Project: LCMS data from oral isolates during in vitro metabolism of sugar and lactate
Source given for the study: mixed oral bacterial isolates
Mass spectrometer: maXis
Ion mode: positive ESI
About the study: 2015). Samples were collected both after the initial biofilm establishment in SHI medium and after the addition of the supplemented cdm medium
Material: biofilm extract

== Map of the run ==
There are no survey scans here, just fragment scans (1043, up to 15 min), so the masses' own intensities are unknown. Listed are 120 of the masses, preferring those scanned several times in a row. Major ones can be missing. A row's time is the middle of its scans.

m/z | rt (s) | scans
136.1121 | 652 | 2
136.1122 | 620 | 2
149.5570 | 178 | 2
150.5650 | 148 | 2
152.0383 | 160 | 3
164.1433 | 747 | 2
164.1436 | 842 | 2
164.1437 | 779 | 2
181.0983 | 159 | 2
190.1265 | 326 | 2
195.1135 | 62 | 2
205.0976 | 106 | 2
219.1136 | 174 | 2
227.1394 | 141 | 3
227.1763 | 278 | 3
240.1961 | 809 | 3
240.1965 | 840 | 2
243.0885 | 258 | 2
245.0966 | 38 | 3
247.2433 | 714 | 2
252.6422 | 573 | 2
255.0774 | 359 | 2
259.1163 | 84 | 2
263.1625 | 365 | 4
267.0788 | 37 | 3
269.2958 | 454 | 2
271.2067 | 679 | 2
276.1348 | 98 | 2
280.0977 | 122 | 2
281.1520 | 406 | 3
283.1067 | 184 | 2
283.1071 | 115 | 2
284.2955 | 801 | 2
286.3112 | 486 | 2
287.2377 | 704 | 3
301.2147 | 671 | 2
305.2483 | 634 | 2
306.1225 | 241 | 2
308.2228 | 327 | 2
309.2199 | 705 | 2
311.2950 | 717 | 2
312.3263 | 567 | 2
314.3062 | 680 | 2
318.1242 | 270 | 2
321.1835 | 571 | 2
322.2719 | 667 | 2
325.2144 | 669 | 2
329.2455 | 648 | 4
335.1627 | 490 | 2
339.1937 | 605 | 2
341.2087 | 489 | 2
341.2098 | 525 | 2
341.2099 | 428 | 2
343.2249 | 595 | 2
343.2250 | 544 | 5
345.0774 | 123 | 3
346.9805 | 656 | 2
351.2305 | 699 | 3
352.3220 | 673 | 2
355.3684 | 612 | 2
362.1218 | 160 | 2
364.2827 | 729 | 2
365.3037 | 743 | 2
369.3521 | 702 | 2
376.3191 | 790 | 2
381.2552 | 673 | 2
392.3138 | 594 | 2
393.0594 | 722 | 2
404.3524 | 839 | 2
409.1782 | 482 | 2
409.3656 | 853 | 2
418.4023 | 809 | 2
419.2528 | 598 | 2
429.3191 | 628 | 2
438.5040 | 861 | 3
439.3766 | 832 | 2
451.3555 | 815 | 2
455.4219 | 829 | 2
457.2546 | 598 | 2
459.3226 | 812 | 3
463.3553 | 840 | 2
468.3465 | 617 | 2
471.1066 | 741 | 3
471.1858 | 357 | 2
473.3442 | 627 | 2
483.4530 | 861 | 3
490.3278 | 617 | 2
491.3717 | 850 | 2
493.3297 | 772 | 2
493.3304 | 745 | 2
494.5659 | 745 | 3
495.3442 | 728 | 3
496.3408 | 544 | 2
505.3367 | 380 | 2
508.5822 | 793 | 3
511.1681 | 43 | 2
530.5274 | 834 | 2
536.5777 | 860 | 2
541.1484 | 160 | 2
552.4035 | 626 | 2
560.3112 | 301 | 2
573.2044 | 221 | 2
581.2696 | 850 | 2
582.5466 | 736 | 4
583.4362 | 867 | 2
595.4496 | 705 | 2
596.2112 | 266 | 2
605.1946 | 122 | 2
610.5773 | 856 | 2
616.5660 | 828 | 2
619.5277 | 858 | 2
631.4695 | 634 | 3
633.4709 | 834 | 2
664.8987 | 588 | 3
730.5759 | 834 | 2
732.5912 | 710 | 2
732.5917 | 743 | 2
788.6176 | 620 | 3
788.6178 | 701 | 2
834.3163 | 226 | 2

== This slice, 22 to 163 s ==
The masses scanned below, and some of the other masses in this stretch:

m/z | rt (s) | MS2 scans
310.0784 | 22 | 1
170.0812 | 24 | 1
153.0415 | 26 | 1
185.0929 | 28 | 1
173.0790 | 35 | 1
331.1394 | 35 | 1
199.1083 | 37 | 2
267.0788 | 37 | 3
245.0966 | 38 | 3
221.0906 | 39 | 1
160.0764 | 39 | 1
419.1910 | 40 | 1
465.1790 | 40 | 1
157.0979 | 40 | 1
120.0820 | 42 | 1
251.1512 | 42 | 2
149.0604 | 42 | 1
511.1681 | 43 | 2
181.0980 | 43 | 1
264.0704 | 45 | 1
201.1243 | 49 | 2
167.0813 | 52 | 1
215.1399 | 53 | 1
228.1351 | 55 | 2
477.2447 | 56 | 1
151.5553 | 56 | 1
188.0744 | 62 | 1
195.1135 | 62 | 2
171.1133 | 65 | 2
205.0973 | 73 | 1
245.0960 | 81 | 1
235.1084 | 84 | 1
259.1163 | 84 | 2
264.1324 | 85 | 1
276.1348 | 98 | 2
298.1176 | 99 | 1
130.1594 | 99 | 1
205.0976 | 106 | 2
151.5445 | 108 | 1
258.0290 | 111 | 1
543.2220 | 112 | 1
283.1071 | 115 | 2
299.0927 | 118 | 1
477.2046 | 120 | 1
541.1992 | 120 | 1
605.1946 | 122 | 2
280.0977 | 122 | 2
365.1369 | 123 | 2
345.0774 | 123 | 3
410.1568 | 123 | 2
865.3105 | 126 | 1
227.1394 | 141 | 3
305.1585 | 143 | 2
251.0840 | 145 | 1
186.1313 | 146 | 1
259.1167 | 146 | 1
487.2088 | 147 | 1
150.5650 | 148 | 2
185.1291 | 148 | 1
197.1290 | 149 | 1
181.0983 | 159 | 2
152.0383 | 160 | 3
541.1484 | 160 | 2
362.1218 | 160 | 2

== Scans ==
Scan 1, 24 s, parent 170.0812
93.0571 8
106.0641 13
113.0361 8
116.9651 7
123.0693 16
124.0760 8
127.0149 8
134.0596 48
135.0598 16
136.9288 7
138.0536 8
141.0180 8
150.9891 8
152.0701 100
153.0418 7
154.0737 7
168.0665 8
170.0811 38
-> Likely formula C8H11NO3 ([M+H]+, ion C8H12NO3+). Confidence 0.90.
Possible structures for C8H11NO3 [M+H]+ (probability):
- 25% pyridoxine, Cc1ncc(CO)c(CO)c1O
- 7% 2,5-bis(hydroxymethyl)-4-methylpyridin-3-ol, Cc1c(CO)cnc(CO)c1O
- 4% 1-(2-hydroxyethyl)-2H-pyridine-5-carboxylic acid, O=C(O)C1=CN(CCO)CC=C1
- 64% something else
Assigned peaks:
- 106.0641 C7H8N+ (loss of CH2O2 + H2O)
- 124.0760 C7H10NO+ (loss of CH2O2)
- 134.0596 C8H8NO+ (loss of 2 H2O)
- 138.0536 C7H8NO2+ (loss of CH4O)
- 152.0701 C8H10NO2+ (loss of H2O)
- 170.0811 precursor

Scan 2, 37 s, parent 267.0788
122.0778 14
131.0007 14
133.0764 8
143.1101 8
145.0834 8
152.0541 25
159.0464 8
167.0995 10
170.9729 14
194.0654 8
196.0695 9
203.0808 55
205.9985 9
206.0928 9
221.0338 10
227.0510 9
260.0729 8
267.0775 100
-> Tentative composition C10H16N2NaO3S+. This scan alone may not settle the call.

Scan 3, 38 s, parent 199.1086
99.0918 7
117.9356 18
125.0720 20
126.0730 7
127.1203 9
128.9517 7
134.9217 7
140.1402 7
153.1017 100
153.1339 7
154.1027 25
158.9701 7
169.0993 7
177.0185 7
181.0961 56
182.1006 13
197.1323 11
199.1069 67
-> Likely formula C9H14N2O3 ([M+H]+, ion C9H15N2O3+). Confidence 0.79.
Assigned peaks:
- 99.0918 C5H11N2+
- 125.0720 C6H9N2O+ (loss of C3H6O2)
- 153.1017 C8H13N2O+ (loss of CH2O2)
- 181.0961 C9H13N2O2+ (loss of H2O)
- 199.1069 precursor

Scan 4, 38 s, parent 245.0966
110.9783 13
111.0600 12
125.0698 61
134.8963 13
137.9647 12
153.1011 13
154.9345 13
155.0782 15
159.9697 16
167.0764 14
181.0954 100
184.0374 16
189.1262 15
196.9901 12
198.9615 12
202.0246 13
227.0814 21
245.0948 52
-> Tentative composition C10H17N2O3S+. This scan alone may not settle the call.

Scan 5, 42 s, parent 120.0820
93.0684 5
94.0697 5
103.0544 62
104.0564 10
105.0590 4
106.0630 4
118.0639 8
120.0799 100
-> Composition C8H10N+; not identified further. Confidence 1.00.
Assigned peaks:
- 93.0684 C7H9+ (loss of HCN)
- 103.0544 C8H7+ (loss of NH3)
- 106.0630 C7H8N+ (loss of CH2)
- 120.0799 precursor

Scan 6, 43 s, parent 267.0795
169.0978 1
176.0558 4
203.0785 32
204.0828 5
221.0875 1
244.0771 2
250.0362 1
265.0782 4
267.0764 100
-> Tentative composition C10H16N2NaO3S+. Confidence 0.70.
Possible structures for C10H16N2O3S [M+Na]+ (probability):
- 41% Cyclo(L-Pro-OMet), C[S+]([O-])CCC1NC(=O)C2CCCN2C1=O
- 59% something else
Assigned peaks:
- 169.0978 C8H13N2O2+ (loss of C2H3NaOS)
- 203.0785 C9H12N2NaO2+ (loss of CH4OS)
- 221.0875 C9H14N2NaO3+ (loss of CH2S)
- 267.0764 precursor

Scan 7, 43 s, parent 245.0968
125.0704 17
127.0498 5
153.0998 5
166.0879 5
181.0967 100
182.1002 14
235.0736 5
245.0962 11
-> Tentatively Cyclo(L-Pro-OMet), C[S+]([O-])CCC1NC(=O)C2CCCN2C1=O or a related isomer (C10H16N2O3S, [M+H]+). Confidence 0.61.
Assigned peaks:
- 125.0704 C6H9N2O+
- 127.0498 C5H7N2O2+
- 181.0967 C9H13N2O2+ (loss of CH4OS)
- 245.0962 precursor

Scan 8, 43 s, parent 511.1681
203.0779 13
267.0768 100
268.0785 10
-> Tentative composition C20H32N4NaO6S2+. Confidence 0.88. Class: Carboxylic acids and derivatives.

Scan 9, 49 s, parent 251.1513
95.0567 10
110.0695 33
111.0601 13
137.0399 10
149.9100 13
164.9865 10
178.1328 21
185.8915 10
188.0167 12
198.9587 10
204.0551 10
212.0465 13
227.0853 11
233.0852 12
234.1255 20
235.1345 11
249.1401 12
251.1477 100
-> Ranked ion formulas (unconfirmed): C12H19N4O2+, score 0.30. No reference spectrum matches.

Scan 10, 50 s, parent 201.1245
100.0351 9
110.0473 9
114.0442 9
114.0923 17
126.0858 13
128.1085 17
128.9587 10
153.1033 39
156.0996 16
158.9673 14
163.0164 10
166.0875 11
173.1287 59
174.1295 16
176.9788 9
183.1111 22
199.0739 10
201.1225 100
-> Tentative composition C9H17N2O3+.

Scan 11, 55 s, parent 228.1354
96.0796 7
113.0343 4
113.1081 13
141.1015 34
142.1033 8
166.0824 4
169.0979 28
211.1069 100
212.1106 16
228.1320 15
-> Likely formula C10H17N3O3 ([M+H]+, ion C10H18N3O3+). Confidence 0.84.
Possible structures for C10H17N3O3 [M+H]+ (probability):
- 39% Cordycedipeptide A, CCC(C)C1NC(=O)C(CC(N)=O)NC1=O
- 20% CC(C)CC1NC(=O)C(CC(N)=O)NC1=O
- 41% something else
Assigned peaks:
- 96.0796 C6H10N+
- 113.0343 C4H5N2O2+
- 113.1081 C6H13N2+
- 141.1015 C7H13N2O+ (loss of C3H5NO2)
- 169.0979 C8H13N2O2+ (loss of C2H5NO)
- 211.1069 C10H15N2O3+ (loss of NH3)
- 228.1320 precursor

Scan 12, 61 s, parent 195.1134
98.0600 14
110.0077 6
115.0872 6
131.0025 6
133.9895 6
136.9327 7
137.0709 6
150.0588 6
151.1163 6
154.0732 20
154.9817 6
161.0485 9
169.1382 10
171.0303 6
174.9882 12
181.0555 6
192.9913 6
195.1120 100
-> Tentative composition C10H15N2O2+. This scan alone may not settle the call.

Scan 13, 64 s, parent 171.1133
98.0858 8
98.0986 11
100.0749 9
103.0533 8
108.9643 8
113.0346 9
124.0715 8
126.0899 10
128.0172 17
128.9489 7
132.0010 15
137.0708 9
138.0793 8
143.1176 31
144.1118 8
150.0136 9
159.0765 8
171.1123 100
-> Tentative composition C8H15N2O2+.

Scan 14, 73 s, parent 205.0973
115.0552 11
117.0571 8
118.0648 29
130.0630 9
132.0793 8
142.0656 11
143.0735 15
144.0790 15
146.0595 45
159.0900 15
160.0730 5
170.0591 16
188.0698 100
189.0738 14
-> Putatively Tryptophan (C11H12N2O2, [M+H]+): NC(Cc1c[nH]c2ccccc12)C(=O)O Isomers are not excluded.
Assigned peaks:
- 115.0552 C9H7+ (loss of C2H6N2O2)
- 118.0648 C8H8N+ (piece *c1c[nH]c2ccccc12)
- 130.0630 C9H8N+ indolylmethyl (quinolinium)
- 132.0793 C9H10N+ (piece *Cc1c[nH]c2ccccc12)
- 142.0656 C10H8N+ (loss of CH5NO2)
- 144.0790 C10H10N+ (loss of CH3NO2)
- 146.0595 C9H8NO+ (loss of C2H5NO)
- 159.0900 C10H11N2+ tryptophan immonium
- 170.0591 C11H8NO+ (loss of H2O + NH3)
- 188.0698 C11H10NO2+ (loss of NH3)

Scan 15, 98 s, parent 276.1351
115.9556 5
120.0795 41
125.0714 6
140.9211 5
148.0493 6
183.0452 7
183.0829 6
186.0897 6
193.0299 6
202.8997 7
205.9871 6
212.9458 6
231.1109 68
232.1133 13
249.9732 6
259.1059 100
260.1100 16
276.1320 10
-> Tentatively Cyclo(S-Phe-S-Gln), NC(=O)CCC1NC(=O)C(Cc2ccccc2)NC1=O or a related isomer (C14H17N3O3, [M+H]+). Confidence 0.60.
Assigned peaks:
- 120.0795 C8H10N+
- 125.0714 C6H9N2O+
- 148.0493 C7H6N3O+
- 183.0452 C12H7O2+
- 186.0897 C12H12NO+ (loss of C2H6N2O2)
- 231.1109 C13H15N2O2+ (loss of CH3NO)
- 259.1059 C14H15N2O3+ (loss of NH3)
- 276.1320 precursor

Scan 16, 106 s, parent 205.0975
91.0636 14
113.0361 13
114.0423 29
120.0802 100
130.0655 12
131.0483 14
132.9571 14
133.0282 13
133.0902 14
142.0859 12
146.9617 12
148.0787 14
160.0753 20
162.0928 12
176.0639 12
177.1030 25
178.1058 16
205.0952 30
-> Likely formula C11H12N2O2 ([M+H]+, ion C11H13N2O2+). Confidence 0.75.
Possible structures for C11H12N2O2 [M+H]+ (probability):
- 14% O=C1CNC(=O)C(Cc2ccccc2)N1
- 86% something else
Assigned peaks:
- 113.0361 C4H5N2O2+ (loss of C7H8)
- 120.0802 C8H10N+ (loss of C3H3NO2)
- 130.0655 C9H8N+ (loss of C2H5NO2)
- 131.0483 C9H7O+ (loss of C2H6N2O)
- 133.0282 C8H5O2+ (loss of C3H8N2)
- 160.0753 C10H10NO+ (loss of CH3NO)
- 162.0928 C10H12NO+ (loss of HNCO)
- 177.1030 C10H13N2O+ (loss of CO)
- 205.0952 precursor

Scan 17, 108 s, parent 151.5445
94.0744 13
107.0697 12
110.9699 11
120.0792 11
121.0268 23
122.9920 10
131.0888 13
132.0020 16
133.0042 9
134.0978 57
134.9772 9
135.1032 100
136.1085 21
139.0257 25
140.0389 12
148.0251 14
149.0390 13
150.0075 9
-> Formula: undetermined. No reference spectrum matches.

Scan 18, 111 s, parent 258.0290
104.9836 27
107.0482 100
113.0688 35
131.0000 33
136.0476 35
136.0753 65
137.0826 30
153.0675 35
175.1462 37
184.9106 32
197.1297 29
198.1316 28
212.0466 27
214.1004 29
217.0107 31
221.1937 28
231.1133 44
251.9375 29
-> Formula: undetermined. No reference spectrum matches.

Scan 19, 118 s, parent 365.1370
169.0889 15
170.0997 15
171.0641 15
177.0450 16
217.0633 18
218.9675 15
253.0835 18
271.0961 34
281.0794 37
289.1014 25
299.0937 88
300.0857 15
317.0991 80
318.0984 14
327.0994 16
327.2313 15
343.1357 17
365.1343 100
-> Ranked ion formulas (unconfirmed): C17H21N2O7+, score 0.13. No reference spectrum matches.

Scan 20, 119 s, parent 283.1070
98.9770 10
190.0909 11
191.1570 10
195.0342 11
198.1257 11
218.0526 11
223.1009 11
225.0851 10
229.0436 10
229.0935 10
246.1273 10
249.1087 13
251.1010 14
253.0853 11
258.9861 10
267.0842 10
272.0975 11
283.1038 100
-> Composition C14H16N2NaO3+; not identified further. This ion alone may not settle the call.

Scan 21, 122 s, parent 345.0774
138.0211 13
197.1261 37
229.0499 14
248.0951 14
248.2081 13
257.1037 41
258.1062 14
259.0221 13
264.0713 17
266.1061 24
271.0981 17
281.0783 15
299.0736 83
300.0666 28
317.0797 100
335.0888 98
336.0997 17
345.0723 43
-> Tentative composition C21H13O5+. This ion alone may not settle the call. Some main peaks are unassigned, so the spectrum may be mixed.

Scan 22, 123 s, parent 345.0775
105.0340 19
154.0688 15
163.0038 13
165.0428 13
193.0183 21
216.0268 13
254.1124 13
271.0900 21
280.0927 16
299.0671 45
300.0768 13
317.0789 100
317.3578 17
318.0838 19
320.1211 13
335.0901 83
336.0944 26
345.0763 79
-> Tentative composition C21H13O5+. This ion alone may not settle the call. Some main peaks are unassigned, so the spectrum may be mixed.

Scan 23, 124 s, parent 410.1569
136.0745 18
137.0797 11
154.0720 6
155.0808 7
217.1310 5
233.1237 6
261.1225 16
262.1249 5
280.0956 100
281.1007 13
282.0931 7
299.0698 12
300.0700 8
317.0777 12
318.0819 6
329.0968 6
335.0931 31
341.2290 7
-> Ranked ion formulas (unconfirmed): C18H24N3O8+, score 0.16. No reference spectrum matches.

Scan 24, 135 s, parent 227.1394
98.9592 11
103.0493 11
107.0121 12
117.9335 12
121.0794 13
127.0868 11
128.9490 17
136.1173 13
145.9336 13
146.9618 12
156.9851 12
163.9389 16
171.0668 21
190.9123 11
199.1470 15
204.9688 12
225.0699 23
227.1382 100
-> Tentative composition C11H19N2O3+. This scan alone may not settle the call. Some main peaks are unassigned, so the spectrum may be mixed.

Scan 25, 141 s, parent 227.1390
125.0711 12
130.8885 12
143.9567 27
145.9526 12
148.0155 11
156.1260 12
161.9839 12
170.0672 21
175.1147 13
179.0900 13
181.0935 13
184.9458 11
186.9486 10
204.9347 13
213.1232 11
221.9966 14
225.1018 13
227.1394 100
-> Tentative composition C11H19N2O3+. This scan alone may not settle the call. Some main peaks are unassigned, so the spectrum may be mixed.

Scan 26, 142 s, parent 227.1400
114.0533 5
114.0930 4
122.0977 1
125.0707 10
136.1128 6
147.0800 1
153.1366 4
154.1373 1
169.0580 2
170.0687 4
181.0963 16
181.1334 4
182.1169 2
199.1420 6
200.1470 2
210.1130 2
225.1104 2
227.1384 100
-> Tentative composition C11H19N2O3+. Confidence 0.83.
Assigned peaks:
- 114.0533 C5H8NO2+
- 114.0930 C6H12NO+
- 122.0977 C8H12N+
- 125.0707 C6H9N2O+
- 136.1128 C9H14N+ (loss of C2H5NO3)
- 147.0800 C10H11O+
- 153.1366 C9H17N2+ (loss of C2H2O3)
- 181.0963 C9H13N2O2+ (loss of C2H6O)
- 181.1334 C10H17N2O+ (loss of CH2O2)
- 182.1169 C10H16NO2+ (loss of CH3NO)
- 199.1420 C10H19N2O2+ (loss of CO)
- 210.1130 C11H16NO3+ (loss of NH3)
- 227.1384 precursor

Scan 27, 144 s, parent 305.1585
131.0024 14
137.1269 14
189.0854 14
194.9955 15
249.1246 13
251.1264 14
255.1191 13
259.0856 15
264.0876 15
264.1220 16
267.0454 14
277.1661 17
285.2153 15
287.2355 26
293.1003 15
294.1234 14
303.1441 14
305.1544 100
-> Neutral losses: 3 H2O to 251.1264. Formula: undetermined. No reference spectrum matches.

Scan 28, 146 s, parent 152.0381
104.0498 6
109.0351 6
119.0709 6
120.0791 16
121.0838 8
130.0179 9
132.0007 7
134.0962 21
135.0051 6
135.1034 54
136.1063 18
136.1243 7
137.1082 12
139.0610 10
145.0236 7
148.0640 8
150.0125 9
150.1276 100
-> Formula: undetermined. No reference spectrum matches.

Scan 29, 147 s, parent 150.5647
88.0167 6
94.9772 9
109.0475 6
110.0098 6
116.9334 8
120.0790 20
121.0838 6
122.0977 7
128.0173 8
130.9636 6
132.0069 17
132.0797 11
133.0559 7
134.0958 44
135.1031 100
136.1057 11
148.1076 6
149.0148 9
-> Formula: undetermined. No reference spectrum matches.

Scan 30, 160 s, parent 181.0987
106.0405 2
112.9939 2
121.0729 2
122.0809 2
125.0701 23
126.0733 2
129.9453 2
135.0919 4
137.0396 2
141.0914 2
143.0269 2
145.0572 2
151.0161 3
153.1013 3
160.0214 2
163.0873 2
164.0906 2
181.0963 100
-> Tentative composition C9H13N2O2+. Confidence 0.62.
Assigned peaks:
- 125.0701 C6H9N2O+ (loss of C3H4O)
- 135.0919 C8H11N2+ (loss of CH2O2)
- 141.0914 C8H13O2+ (loss of CN2)
- 153.1013 C8H13N2O+ (loss of CO)
- 163.0873 C9H11N2O+ (loss of H2O)
- 181.0963 precursor

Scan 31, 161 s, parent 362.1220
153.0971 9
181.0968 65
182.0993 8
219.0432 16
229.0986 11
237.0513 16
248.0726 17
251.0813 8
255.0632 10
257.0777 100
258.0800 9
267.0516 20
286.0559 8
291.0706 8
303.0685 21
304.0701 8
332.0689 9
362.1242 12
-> Ranked ion formulas (unconfirmed): C14H24N3O4S2+, score 0.13. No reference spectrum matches.

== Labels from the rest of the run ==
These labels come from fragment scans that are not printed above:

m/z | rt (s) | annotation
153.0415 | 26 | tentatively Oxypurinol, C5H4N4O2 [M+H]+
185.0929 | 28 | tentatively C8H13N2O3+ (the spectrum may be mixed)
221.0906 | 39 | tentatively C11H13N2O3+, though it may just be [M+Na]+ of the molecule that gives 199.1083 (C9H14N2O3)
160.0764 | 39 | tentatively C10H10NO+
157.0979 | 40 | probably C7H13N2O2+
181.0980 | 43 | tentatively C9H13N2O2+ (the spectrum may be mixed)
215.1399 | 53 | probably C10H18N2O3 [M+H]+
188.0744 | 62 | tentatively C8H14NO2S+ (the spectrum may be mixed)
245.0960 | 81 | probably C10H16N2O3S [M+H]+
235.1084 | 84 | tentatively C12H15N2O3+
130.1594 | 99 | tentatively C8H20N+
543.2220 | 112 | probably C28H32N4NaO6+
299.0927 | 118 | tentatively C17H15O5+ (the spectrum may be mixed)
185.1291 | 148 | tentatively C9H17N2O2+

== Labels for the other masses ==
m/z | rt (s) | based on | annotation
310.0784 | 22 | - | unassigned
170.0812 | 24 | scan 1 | probably C8H11NO3 [M+H]+
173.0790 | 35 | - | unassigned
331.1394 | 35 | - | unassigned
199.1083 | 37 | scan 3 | probably C9H14N2O3 [M+H]+
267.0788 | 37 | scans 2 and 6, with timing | probably [M+Na]+ of the molecule that gives 245.0966 (tentatively Cyclo(L-Pro-OMet) or an isomer)
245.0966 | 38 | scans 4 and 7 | tentatively Cyclo(L-Pro-OMet) or an isomer, C10H16N2O3S [M+H]+
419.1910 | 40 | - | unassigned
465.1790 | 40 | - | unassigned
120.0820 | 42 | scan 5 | C8H10N+
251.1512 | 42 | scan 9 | unassigned
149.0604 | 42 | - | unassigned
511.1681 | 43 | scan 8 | tentatively C20H32N4NaO6S2+
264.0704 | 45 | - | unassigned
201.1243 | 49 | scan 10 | tentatively C9H17N2O3+
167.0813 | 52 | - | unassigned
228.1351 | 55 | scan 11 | probably C10H17N3O3 [M+H]+
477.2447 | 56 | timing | probably [2M+Na]+ of the molecule that gives 228.1351 (C10H17N3O3)
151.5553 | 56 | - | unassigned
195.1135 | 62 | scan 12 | tentatively C10H15N2O2+
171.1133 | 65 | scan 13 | tentatively C8H15N2O2+
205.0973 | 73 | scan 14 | putatively Tryptophan, C11H12N2O2 [M+H]+
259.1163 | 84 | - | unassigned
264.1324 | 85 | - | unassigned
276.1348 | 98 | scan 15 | tentatively Cyclo(S-Phe-S-Gln) or an isomer, C14H17N3O3 [M+H]+
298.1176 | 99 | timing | probably [M+Na]+ of the molecule that gives 276.1348 (tentatively Cyclo(S-Phe-S-Gln) or an isomer)
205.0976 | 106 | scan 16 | probably C11H12N2O2 [M+H]+
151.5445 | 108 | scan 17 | unassigned
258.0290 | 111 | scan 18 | unassigned
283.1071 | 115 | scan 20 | probably C14H16N2NaO3+
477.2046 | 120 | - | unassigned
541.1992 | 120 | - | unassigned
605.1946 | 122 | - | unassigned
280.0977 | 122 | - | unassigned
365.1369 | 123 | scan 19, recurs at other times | unassigned (perhaps background, or a peak's tail)
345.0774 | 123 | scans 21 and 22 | tentatively C21H13O5+ (the spectrum may be mixed)
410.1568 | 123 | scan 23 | unassigned
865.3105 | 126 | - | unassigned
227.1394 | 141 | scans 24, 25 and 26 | tentatively C11H19N2O3+ (the spectrum may be mixed)
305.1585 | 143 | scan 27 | unassigned
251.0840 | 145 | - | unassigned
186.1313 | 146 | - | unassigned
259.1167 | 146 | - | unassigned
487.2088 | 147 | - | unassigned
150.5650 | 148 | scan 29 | unassigned
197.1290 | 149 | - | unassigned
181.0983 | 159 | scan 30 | tentatively C9H13N2O2+
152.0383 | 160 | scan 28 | unassigned
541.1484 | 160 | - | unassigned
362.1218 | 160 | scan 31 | unassigned

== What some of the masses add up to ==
- At 38 s, 2 masses probably come from one molecule, tentatively Cyclo(L-Pro-OMet) or an isomer (C10H16N2O3S): 245.0966 [M+H]+ and 267.0788 [M+Na]+.
- At 55 s, 2 masses probably come from one molecule, C10H17N3O3: 228.1351 [M+H]+ and 477.2447 [2M+Na]+.
- At 98 s, 2 masses probably come from one molecule, tentatively Cyclo(S-Phe-S-Gln) or an isomer (C14H17N3O3): 276.1348 [M+H]+ and 298.1176 [M+Na]+.